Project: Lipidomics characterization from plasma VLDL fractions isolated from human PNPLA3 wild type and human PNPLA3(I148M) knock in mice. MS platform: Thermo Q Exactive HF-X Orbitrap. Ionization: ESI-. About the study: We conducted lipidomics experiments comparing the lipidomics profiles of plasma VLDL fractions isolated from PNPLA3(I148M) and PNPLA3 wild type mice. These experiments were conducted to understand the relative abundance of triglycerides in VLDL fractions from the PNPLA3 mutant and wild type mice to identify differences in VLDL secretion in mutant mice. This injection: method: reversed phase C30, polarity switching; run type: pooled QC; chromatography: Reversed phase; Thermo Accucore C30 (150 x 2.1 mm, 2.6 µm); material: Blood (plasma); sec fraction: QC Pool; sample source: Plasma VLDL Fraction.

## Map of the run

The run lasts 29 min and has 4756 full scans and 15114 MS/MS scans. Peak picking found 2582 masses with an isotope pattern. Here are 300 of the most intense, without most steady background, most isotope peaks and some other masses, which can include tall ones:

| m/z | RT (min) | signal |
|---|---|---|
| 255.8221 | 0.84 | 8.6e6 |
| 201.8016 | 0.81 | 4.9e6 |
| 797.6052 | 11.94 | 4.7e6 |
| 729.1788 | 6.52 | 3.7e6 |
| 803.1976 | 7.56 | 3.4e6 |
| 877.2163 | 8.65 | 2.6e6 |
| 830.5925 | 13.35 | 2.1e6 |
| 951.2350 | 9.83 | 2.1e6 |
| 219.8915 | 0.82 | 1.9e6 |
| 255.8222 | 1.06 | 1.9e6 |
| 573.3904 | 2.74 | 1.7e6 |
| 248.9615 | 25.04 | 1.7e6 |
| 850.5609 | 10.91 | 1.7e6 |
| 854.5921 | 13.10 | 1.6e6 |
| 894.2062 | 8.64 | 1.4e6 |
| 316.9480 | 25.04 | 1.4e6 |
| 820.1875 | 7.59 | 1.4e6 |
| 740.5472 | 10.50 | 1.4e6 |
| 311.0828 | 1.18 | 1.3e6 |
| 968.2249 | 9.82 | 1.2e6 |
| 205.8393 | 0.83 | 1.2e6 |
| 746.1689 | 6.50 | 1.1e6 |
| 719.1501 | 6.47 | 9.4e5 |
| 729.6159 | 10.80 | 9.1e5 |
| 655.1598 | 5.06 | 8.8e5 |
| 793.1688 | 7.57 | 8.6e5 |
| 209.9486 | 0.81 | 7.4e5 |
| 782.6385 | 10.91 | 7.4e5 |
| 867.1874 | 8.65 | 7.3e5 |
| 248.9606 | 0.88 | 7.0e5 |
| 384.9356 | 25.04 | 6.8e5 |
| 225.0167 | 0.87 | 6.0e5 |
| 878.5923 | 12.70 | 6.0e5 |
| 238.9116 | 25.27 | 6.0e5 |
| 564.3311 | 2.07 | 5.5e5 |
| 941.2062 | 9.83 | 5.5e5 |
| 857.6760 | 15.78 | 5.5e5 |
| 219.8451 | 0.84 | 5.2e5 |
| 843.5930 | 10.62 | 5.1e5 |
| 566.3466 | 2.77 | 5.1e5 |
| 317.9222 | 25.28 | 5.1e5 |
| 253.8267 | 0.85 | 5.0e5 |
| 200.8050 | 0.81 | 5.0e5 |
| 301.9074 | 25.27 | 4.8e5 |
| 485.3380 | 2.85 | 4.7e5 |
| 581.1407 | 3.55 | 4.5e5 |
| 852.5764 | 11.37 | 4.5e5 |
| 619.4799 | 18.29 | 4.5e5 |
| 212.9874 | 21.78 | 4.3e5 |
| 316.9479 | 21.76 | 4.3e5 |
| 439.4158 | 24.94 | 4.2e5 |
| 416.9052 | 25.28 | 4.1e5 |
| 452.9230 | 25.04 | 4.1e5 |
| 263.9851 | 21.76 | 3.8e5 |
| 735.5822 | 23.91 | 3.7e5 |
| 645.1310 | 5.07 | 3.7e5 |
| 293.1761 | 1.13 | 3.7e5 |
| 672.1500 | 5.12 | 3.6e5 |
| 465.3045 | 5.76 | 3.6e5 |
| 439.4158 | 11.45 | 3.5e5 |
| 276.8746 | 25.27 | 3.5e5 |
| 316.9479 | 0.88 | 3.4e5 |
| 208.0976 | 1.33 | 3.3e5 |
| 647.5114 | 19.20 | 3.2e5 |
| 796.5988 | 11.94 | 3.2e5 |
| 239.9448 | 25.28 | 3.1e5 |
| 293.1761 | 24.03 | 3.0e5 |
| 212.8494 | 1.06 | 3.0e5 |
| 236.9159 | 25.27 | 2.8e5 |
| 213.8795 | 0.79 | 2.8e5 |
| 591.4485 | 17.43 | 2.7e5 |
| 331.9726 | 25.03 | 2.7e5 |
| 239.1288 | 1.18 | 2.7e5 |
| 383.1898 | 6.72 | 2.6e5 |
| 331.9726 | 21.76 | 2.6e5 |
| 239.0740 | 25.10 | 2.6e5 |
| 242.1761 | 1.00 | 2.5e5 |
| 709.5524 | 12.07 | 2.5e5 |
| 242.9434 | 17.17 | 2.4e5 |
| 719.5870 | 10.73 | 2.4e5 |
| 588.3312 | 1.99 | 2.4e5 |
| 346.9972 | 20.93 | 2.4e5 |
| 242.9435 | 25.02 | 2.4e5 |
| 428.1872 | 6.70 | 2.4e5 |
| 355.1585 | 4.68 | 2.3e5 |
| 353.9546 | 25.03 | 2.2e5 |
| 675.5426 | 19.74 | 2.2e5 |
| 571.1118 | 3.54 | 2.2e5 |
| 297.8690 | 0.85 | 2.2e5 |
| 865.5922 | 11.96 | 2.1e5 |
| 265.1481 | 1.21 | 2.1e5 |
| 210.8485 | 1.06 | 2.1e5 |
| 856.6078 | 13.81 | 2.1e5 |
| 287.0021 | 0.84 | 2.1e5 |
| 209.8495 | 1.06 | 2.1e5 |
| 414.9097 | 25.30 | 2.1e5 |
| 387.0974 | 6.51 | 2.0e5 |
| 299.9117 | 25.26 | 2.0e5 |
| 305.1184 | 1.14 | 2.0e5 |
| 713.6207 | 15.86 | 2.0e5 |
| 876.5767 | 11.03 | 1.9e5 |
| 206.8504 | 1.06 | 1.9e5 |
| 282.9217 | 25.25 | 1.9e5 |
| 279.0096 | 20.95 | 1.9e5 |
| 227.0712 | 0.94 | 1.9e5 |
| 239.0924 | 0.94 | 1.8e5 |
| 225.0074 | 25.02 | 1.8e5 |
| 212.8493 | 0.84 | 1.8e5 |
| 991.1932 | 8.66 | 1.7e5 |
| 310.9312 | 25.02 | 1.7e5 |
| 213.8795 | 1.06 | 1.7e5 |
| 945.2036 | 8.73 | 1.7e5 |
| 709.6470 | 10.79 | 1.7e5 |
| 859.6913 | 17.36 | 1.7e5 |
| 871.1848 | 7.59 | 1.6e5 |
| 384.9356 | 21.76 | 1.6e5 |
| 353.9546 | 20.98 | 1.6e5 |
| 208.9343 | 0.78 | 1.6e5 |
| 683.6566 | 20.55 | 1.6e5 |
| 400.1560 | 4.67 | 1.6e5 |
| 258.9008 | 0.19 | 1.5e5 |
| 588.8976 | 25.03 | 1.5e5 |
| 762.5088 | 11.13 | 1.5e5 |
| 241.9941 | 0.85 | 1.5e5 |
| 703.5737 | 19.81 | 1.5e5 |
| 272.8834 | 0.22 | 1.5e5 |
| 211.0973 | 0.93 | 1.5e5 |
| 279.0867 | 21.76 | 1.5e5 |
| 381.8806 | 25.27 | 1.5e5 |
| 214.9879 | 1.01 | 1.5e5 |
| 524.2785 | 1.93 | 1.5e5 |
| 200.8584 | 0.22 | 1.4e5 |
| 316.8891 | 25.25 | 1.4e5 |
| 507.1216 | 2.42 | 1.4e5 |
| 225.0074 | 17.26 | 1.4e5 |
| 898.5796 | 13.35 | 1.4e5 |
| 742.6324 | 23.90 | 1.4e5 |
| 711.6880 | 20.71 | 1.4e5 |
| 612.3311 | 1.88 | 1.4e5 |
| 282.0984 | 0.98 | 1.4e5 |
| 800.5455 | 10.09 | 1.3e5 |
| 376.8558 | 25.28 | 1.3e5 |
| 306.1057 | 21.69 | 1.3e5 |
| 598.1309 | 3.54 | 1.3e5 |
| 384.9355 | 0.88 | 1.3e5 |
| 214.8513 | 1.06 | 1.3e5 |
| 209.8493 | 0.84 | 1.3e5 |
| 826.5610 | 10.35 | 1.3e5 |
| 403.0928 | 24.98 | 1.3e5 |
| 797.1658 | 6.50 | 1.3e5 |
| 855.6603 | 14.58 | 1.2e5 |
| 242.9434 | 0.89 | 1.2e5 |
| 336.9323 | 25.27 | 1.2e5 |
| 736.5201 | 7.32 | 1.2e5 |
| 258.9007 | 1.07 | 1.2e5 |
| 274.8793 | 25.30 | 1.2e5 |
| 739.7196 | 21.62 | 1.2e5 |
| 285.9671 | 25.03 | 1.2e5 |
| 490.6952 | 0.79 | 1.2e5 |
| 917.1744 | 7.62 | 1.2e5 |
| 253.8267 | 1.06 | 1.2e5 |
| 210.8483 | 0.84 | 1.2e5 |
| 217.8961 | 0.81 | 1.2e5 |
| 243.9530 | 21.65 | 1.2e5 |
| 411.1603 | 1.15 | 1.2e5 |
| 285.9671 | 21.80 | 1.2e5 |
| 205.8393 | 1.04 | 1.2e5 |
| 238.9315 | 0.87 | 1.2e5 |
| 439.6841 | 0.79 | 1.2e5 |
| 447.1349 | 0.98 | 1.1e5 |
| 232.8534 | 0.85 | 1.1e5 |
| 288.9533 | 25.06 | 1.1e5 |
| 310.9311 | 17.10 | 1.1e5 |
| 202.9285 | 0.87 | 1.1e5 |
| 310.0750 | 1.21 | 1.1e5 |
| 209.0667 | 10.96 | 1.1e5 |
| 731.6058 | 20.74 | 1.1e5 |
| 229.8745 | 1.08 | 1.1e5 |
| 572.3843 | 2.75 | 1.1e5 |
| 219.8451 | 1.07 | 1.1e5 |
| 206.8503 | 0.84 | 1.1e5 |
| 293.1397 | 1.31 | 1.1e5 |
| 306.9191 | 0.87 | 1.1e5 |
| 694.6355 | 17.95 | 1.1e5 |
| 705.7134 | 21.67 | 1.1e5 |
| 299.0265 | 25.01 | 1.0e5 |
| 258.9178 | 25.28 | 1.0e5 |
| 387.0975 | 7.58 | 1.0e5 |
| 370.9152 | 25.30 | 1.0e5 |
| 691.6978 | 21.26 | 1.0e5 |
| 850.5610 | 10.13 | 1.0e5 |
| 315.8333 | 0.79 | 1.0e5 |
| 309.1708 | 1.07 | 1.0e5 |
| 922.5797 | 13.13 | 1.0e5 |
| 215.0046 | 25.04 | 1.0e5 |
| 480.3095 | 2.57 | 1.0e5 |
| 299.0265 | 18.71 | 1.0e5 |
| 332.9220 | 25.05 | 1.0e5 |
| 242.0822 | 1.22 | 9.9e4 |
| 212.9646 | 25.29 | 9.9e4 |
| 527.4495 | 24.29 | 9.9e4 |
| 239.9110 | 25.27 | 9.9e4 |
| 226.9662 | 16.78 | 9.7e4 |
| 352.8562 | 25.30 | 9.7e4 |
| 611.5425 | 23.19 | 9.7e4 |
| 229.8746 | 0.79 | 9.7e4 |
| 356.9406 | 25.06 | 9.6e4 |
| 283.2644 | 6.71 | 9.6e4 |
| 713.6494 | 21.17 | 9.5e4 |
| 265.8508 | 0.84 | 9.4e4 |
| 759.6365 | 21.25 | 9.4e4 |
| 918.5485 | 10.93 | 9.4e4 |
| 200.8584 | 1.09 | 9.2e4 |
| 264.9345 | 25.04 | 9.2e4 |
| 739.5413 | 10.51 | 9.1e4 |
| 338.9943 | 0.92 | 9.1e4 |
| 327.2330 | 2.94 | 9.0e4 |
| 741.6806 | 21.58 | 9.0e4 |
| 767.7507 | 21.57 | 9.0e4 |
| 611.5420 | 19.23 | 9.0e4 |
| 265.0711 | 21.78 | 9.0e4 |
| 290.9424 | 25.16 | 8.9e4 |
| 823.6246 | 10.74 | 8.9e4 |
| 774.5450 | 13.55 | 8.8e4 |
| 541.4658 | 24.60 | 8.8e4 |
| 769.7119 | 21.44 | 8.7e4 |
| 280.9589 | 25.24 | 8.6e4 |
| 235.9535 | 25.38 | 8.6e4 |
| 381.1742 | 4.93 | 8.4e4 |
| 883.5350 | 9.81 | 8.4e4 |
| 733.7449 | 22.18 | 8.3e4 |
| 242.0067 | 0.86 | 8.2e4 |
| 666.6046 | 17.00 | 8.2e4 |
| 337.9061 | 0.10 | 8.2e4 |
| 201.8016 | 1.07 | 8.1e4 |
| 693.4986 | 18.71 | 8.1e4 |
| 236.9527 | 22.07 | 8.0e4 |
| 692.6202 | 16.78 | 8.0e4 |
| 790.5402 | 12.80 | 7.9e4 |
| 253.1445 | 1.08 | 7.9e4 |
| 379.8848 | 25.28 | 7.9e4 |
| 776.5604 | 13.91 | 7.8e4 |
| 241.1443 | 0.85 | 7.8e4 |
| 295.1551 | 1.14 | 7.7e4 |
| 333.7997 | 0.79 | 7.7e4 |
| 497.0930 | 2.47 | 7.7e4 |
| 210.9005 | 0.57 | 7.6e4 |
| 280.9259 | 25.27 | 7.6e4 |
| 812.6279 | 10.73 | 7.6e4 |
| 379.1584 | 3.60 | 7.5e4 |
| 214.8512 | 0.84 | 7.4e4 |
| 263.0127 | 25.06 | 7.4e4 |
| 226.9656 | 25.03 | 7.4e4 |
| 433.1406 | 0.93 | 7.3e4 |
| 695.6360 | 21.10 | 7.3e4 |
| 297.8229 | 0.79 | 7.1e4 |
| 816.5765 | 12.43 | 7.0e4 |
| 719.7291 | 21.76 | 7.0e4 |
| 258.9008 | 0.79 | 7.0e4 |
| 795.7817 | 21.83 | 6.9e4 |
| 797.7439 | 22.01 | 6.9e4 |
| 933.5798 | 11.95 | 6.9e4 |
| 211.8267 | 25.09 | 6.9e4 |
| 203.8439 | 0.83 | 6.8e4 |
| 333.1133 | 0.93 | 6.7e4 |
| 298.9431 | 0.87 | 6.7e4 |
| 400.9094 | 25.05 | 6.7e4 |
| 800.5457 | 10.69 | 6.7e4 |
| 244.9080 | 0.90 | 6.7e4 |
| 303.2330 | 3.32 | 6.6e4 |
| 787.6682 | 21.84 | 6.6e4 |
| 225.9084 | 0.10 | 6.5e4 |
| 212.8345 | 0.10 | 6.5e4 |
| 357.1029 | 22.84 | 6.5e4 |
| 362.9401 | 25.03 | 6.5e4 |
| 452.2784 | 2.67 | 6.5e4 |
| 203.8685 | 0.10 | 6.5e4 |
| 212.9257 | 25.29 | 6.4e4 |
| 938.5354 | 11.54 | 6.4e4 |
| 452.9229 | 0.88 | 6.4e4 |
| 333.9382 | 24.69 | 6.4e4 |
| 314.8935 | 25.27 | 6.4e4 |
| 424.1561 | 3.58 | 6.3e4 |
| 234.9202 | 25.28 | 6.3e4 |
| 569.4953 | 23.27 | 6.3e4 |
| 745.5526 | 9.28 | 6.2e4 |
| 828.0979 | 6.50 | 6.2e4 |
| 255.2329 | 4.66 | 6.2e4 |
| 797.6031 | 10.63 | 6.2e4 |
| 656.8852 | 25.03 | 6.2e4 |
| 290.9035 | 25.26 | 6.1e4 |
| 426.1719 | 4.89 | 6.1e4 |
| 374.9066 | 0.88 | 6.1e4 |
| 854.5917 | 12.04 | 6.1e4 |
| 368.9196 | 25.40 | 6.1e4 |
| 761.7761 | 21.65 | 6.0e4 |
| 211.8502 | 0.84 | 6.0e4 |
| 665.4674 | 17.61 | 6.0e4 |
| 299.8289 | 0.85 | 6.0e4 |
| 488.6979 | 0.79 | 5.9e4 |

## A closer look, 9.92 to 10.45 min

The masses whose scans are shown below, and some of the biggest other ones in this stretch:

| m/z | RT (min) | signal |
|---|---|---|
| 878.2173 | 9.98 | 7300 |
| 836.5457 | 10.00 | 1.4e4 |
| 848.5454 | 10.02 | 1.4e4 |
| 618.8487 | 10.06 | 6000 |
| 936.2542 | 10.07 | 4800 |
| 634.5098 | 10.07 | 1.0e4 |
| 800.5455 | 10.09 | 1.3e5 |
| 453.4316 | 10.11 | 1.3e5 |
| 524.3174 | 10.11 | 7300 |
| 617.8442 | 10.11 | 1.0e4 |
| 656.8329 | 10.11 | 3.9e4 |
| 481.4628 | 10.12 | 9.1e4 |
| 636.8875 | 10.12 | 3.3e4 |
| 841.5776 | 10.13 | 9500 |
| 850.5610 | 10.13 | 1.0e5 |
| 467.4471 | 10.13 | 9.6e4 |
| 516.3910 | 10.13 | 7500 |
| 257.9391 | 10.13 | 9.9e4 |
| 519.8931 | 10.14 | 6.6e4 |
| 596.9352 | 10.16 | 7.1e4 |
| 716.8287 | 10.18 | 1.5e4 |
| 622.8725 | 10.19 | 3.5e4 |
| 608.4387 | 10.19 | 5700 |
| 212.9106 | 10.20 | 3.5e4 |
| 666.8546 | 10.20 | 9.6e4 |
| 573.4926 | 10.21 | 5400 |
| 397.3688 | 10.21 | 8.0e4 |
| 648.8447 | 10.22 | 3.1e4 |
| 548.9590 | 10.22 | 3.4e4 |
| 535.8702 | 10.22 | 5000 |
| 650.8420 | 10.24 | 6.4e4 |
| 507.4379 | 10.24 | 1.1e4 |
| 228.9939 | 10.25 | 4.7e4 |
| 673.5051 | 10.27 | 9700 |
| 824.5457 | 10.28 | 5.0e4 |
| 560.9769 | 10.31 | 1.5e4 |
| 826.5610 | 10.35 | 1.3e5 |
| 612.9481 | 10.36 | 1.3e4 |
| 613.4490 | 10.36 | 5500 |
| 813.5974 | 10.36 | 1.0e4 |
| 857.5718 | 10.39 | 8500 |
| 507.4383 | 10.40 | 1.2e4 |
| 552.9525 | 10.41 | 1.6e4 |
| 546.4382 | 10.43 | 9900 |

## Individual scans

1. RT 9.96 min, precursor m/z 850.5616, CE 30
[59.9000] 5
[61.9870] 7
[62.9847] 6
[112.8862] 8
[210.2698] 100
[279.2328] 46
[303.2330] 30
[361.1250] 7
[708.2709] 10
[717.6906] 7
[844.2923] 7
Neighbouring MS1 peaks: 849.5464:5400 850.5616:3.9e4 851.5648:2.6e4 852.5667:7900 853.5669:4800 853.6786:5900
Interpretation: Best ion formula, uncertain: C47H81NO10P-. Some main peaks are unassigned, so the spectrum may be mixed.

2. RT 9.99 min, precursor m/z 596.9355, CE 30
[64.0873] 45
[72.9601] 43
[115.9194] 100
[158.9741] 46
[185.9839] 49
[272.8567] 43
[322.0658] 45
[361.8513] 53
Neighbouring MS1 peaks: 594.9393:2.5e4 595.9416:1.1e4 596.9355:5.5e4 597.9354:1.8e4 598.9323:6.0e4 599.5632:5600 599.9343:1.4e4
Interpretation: Likely inorganic or metal-containing ion. (p = 0.65)

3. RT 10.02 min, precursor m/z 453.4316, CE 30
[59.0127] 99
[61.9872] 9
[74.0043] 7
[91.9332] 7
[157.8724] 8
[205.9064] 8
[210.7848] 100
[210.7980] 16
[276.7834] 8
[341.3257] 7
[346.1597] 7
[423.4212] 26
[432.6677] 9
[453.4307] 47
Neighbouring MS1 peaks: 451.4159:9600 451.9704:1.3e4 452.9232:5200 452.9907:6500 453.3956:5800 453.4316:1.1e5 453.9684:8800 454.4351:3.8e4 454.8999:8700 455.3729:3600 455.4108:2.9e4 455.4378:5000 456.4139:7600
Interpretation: Best ion formula, uncertain: C29H57O3-.

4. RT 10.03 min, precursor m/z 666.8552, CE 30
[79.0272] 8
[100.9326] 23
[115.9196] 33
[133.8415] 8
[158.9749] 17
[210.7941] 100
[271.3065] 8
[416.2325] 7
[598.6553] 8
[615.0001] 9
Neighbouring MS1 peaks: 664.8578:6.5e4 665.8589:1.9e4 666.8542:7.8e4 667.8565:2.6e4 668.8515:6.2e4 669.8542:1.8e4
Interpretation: Likely inorganic or metal-containing ion. (p = 0.65)

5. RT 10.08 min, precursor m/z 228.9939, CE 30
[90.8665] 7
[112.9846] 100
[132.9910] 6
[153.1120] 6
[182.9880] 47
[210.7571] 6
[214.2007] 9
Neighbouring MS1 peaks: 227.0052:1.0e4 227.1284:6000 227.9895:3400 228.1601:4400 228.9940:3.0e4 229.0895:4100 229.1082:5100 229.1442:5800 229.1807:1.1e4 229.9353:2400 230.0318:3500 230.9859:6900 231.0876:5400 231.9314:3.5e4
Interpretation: The ion is C4H3F6O4-. (p = 0.96). Class: Organooxygen compounds. A better scan would help confirm this.
Peak assignments:
  112.9846 C2F3O2-
  132.9910 C2HF4O2-
  182.9880 C3HF6O2-

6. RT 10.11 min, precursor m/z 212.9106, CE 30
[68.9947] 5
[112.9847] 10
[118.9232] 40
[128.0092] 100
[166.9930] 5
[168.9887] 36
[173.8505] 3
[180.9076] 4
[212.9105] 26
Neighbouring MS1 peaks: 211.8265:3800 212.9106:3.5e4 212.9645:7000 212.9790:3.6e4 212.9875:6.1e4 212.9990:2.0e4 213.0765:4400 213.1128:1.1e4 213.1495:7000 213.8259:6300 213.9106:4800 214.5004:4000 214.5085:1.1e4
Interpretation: Likely inorganic or metal-containing ion. (p = 0.80) The spectrum may be mixed.

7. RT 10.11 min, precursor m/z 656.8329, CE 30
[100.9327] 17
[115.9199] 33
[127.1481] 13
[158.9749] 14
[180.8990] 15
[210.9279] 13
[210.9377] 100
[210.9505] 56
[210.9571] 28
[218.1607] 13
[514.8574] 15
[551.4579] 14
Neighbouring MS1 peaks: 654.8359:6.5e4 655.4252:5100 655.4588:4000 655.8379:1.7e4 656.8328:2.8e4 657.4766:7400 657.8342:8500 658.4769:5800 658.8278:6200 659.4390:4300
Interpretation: Likely inorganic or metal-containing ion. (p = 0.65)

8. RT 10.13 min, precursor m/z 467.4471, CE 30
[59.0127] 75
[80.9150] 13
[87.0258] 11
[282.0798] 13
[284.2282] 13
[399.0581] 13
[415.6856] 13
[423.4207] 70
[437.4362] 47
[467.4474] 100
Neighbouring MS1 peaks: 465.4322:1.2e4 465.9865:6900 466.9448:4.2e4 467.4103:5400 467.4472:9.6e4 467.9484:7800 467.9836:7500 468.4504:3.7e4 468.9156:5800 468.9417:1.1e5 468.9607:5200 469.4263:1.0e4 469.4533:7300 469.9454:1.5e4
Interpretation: The ion is C30H59O3-.

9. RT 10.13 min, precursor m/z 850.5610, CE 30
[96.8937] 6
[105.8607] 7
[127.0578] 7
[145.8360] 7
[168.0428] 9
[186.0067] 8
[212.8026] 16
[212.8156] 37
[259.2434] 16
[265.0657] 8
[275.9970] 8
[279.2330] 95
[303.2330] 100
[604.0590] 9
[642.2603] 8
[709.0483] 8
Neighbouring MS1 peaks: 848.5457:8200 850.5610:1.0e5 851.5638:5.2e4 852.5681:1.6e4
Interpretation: C47H81NO10P-; most likely C46H80NO8P as [M+HCOO]-. No structure assigned. (p = 0.87). Class: Glycerophospholipids.
Peak assignments:
  168.0428 C4H11NO4P-
  259.2434 C19H31-
  279.2330 C18H31O2-
  303.2330 C20H31O2-

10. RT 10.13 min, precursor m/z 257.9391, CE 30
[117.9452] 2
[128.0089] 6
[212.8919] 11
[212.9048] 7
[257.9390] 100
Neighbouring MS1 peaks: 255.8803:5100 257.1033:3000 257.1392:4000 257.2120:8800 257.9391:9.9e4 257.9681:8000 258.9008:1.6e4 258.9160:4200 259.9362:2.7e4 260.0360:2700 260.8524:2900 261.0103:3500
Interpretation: Likely inorganic or metal-containing ion. (p = 0.65)

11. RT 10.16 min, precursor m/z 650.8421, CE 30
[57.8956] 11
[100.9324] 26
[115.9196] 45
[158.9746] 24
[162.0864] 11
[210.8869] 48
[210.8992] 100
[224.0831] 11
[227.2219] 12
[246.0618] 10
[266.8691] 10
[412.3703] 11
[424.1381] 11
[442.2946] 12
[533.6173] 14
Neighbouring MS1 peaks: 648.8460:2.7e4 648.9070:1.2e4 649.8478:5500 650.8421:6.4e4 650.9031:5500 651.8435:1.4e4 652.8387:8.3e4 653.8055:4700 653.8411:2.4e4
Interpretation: Likely inorganic or metal-containing ion. (p = 0.65)

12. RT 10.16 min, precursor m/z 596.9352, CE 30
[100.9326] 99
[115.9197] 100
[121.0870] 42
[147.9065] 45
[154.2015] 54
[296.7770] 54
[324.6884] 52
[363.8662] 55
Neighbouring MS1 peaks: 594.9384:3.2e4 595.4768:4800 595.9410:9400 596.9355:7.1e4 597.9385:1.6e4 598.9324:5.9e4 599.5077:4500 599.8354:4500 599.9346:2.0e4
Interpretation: Likely inorganic or metal-containing ion. (p = 0.65)

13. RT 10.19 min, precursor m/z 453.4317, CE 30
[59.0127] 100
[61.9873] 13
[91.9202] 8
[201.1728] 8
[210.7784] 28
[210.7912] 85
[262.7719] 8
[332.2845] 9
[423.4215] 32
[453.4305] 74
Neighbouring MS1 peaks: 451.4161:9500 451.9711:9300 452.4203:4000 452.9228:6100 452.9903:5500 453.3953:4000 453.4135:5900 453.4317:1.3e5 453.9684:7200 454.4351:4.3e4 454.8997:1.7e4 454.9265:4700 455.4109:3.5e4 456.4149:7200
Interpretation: Best ion formula, uncertain: C29H57O3-.

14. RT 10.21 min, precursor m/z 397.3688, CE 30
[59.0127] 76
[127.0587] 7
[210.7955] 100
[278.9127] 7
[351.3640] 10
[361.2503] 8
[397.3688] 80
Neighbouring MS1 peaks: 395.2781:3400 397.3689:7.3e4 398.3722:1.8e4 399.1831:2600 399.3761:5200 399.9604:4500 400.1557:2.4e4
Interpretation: Best ion formula, uncertain: C25H49O3-.

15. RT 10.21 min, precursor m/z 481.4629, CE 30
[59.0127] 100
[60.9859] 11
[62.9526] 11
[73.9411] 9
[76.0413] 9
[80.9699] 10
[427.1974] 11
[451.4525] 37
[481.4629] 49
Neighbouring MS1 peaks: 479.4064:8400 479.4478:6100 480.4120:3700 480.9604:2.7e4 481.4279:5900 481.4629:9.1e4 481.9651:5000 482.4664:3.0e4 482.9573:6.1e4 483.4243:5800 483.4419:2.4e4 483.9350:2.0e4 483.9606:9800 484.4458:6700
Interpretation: Best ion formula, uncertain: C31H61O3-.

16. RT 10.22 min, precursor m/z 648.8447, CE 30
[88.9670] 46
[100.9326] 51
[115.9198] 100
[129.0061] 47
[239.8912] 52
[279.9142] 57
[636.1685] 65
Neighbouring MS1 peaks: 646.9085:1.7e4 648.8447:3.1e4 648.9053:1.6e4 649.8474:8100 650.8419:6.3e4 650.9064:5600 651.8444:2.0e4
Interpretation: Likely inorganic or metal-containing ion. (p = 0.65)

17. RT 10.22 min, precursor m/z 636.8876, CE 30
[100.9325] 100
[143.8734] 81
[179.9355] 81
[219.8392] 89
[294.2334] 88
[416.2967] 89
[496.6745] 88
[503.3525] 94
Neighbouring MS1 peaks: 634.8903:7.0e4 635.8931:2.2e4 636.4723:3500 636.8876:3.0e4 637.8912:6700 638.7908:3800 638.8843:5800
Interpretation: Likely inorganic or metal-containing ion. (p = 0.65)

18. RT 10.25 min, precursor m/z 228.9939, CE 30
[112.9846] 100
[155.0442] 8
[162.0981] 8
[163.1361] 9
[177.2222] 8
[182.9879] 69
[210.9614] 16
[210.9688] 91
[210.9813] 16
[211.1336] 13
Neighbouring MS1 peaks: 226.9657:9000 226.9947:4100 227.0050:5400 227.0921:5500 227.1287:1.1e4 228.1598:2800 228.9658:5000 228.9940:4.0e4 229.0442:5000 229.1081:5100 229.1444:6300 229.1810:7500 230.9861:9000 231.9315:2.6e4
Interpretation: Best ion formula, uncertain: C4H3F6O4-. (p = 0.65).
Peak assignments:
  112.9846 C2F3O2-
  182.9879 C3HF6O2-

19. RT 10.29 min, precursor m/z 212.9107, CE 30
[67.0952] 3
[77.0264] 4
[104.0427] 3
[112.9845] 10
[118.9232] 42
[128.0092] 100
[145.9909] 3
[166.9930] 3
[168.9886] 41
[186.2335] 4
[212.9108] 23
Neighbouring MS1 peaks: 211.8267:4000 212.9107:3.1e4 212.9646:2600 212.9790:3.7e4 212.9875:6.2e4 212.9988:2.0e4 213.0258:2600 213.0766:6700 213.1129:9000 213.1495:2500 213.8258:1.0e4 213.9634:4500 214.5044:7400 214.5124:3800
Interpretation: Likely inorganic or metal-containing ion. (p = 0.80) The spectrum may be mixed.

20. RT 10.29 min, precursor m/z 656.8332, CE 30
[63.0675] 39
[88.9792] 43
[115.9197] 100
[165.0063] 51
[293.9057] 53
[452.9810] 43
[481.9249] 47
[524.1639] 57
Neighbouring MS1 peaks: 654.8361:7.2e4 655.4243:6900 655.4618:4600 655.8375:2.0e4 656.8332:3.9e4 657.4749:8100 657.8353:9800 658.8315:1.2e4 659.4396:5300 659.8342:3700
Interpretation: Likely inorganic or metal-containing ion. (p = 0.65)

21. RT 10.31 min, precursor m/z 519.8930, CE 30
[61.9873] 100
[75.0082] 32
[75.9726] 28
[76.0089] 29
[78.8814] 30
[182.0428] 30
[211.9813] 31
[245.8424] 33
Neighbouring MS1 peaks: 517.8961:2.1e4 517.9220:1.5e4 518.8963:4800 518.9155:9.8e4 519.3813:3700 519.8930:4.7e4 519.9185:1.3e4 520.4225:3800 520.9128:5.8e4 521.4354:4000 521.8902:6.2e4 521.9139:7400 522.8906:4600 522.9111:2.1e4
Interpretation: Likely inorganic or metal-containing ion. (p = 0.65)

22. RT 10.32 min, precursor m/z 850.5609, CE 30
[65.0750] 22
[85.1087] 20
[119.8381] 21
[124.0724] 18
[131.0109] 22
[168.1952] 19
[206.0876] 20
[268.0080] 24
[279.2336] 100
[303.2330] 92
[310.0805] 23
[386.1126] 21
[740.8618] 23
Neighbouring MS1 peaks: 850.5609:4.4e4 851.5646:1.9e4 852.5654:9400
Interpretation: Likely the lipid PC 38:6 (C46H80NO8P, [M+HCOO]-). (p = 0.79).
Peak assignments:
  131.0109 CH8O5P-
  303.2330 C20H31O2-
  386.1126 C17H23O8P-•

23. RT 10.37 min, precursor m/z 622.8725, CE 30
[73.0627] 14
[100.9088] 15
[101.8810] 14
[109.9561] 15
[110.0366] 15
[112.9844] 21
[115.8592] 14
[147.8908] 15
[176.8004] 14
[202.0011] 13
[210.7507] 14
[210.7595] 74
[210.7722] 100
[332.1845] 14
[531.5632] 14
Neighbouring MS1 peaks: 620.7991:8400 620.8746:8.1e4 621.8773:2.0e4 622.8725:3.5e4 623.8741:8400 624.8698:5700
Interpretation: Likely inorganic or metal-containing ion. (p = 0.65)

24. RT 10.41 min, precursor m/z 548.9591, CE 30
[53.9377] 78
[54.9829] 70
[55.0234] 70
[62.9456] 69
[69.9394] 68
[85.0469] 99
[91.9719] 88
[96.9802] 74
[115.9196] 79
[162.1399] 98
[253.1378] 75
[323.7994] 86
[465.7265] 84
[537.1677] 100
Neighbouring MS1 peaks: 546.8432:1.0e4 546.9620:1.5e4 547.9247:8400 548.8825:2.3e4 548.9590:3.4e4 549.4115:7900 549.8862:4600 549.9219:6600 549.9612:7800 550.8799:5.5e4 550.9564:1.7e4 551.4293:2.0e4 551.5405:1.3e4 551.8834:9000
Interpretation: Likely inorganic or metal-containing ion. (p = 0.65)

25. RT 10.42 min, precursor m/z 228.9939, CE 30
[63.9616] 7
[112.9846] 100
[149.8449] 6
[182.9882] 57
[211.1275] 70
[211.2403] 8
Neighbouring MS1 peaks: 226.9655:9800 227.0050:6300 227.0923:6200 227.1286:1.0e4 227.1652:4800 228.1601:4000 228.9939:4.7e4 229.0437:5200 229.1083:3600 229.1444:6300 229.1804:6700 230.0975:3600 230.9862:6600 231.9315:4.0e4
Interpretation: The ion is C4H3F6O4-. (p = 0.96). Class: Organooxygen compounds. A better scan would help confirm this.
Peak assignments:
  112.9846 C2F3O2-
  182.9882 C3HF6O2-

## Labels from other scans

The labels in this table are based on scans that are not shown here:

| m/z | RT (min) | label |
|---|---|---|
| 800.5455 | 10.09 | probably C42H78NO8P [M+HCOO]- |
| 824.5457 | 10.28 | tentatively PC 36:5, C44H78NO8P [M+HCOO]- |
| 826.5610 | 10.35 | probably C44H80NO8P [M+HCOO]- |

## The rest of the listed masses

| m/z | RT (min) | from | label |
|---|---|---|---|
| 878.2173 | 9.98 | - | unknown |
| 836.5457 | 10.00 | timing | probably [M-H+CH3COONa]- of the molecule that gives 800.5455 (C42H78NO8P) |
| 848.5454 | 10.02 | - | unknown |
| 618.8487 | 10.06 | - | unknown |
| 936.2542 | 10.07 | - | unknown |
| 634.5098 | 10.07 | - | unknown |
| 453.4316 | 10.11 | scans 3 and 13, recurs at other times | tentatively C29H57O3- (perhaps background, or a peak's tail) |
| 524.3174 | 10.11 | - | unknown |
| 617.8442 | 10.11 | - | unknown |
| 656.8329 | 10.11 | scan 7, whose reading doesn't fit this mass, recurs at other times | unknown (perhaps background, or a peak's tail) |
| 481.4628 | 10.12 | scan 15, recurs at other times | tentatively C31H61O3- (perhaps background, or a peak's tail) |
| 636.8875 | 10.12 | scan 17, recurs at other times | probably an inorganic or metal-containing ion (perhaps background, or a peak's tail) |
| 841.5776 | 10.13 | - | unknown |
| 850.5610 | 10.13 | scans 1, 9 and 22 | likely PC 38:6, C46H80NO8P [M+HCOO]- |
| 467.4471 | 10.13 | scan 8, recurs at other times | probably C30H59O3- (perhaps background, or a peak's tail) |
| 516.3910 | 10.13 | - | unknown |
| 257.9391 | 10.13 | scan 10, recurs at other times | probably an inorganic or metal-containing ion (perhaps background, or a peak's tail) |
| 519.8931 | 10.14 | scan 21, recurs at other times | probably an inorganic or metal-containing ion (perhaps background, or a peak's tail) |
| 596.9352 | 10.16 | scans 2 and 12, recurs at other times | probably an inorganic or metal-containing ion (perhaps background, or a peak's tail) |
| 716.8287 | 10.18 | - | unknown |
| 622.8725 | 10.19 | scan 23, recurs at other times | probably an inorganic or metal-containing ion (perhaps background, or a peak's tail) |
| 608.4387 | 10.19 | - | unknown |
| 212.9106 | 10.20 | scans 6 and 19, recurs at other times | probably an inorganic or metal-containing ion (perhaps background, or a peak's tail) |
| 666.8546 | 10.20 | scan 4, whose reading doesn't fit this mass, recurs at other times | unknown (perhaps background, or a peak's tail) |
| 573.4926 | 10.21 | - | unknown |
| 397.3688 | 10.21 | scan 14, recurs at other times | tentatively C25H49O3- (perhaps background, or a peak's tail) |
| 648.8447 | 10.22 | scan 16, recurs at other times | probably an inorganic or metal-containing ion (perhaps background, or a peak's tail) |
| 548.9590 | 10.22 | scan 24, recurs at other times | probably an inorganic or metal-containing ion (perhaps background, or a peak's tail) |
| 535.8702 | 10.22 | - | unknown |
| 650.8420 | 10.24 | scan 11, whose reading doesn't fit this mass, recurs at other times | unknown (perhaps background, or a peak's tail) |
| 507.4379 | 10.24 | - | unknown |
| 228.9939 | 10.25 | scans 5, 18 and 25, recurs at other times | probably C4H3F6O4- (perhaps background, or a peak's tail) |
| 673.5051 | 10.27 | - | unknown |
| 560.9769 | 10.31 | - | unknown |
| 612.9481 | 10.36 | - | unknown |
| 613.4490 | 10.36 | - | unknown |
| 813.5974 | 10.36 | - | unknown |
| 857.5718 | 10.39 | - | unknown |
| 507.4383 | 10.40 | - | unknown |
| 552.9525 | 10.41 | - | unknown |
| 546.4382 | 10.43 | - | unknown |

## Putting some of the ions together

- At 10.09 min, 2 masses probably come from one molecule, C42H78NO8P: 800.5455 [M+HCOO]- and 836.5457 [M-H+CH3COONa]-.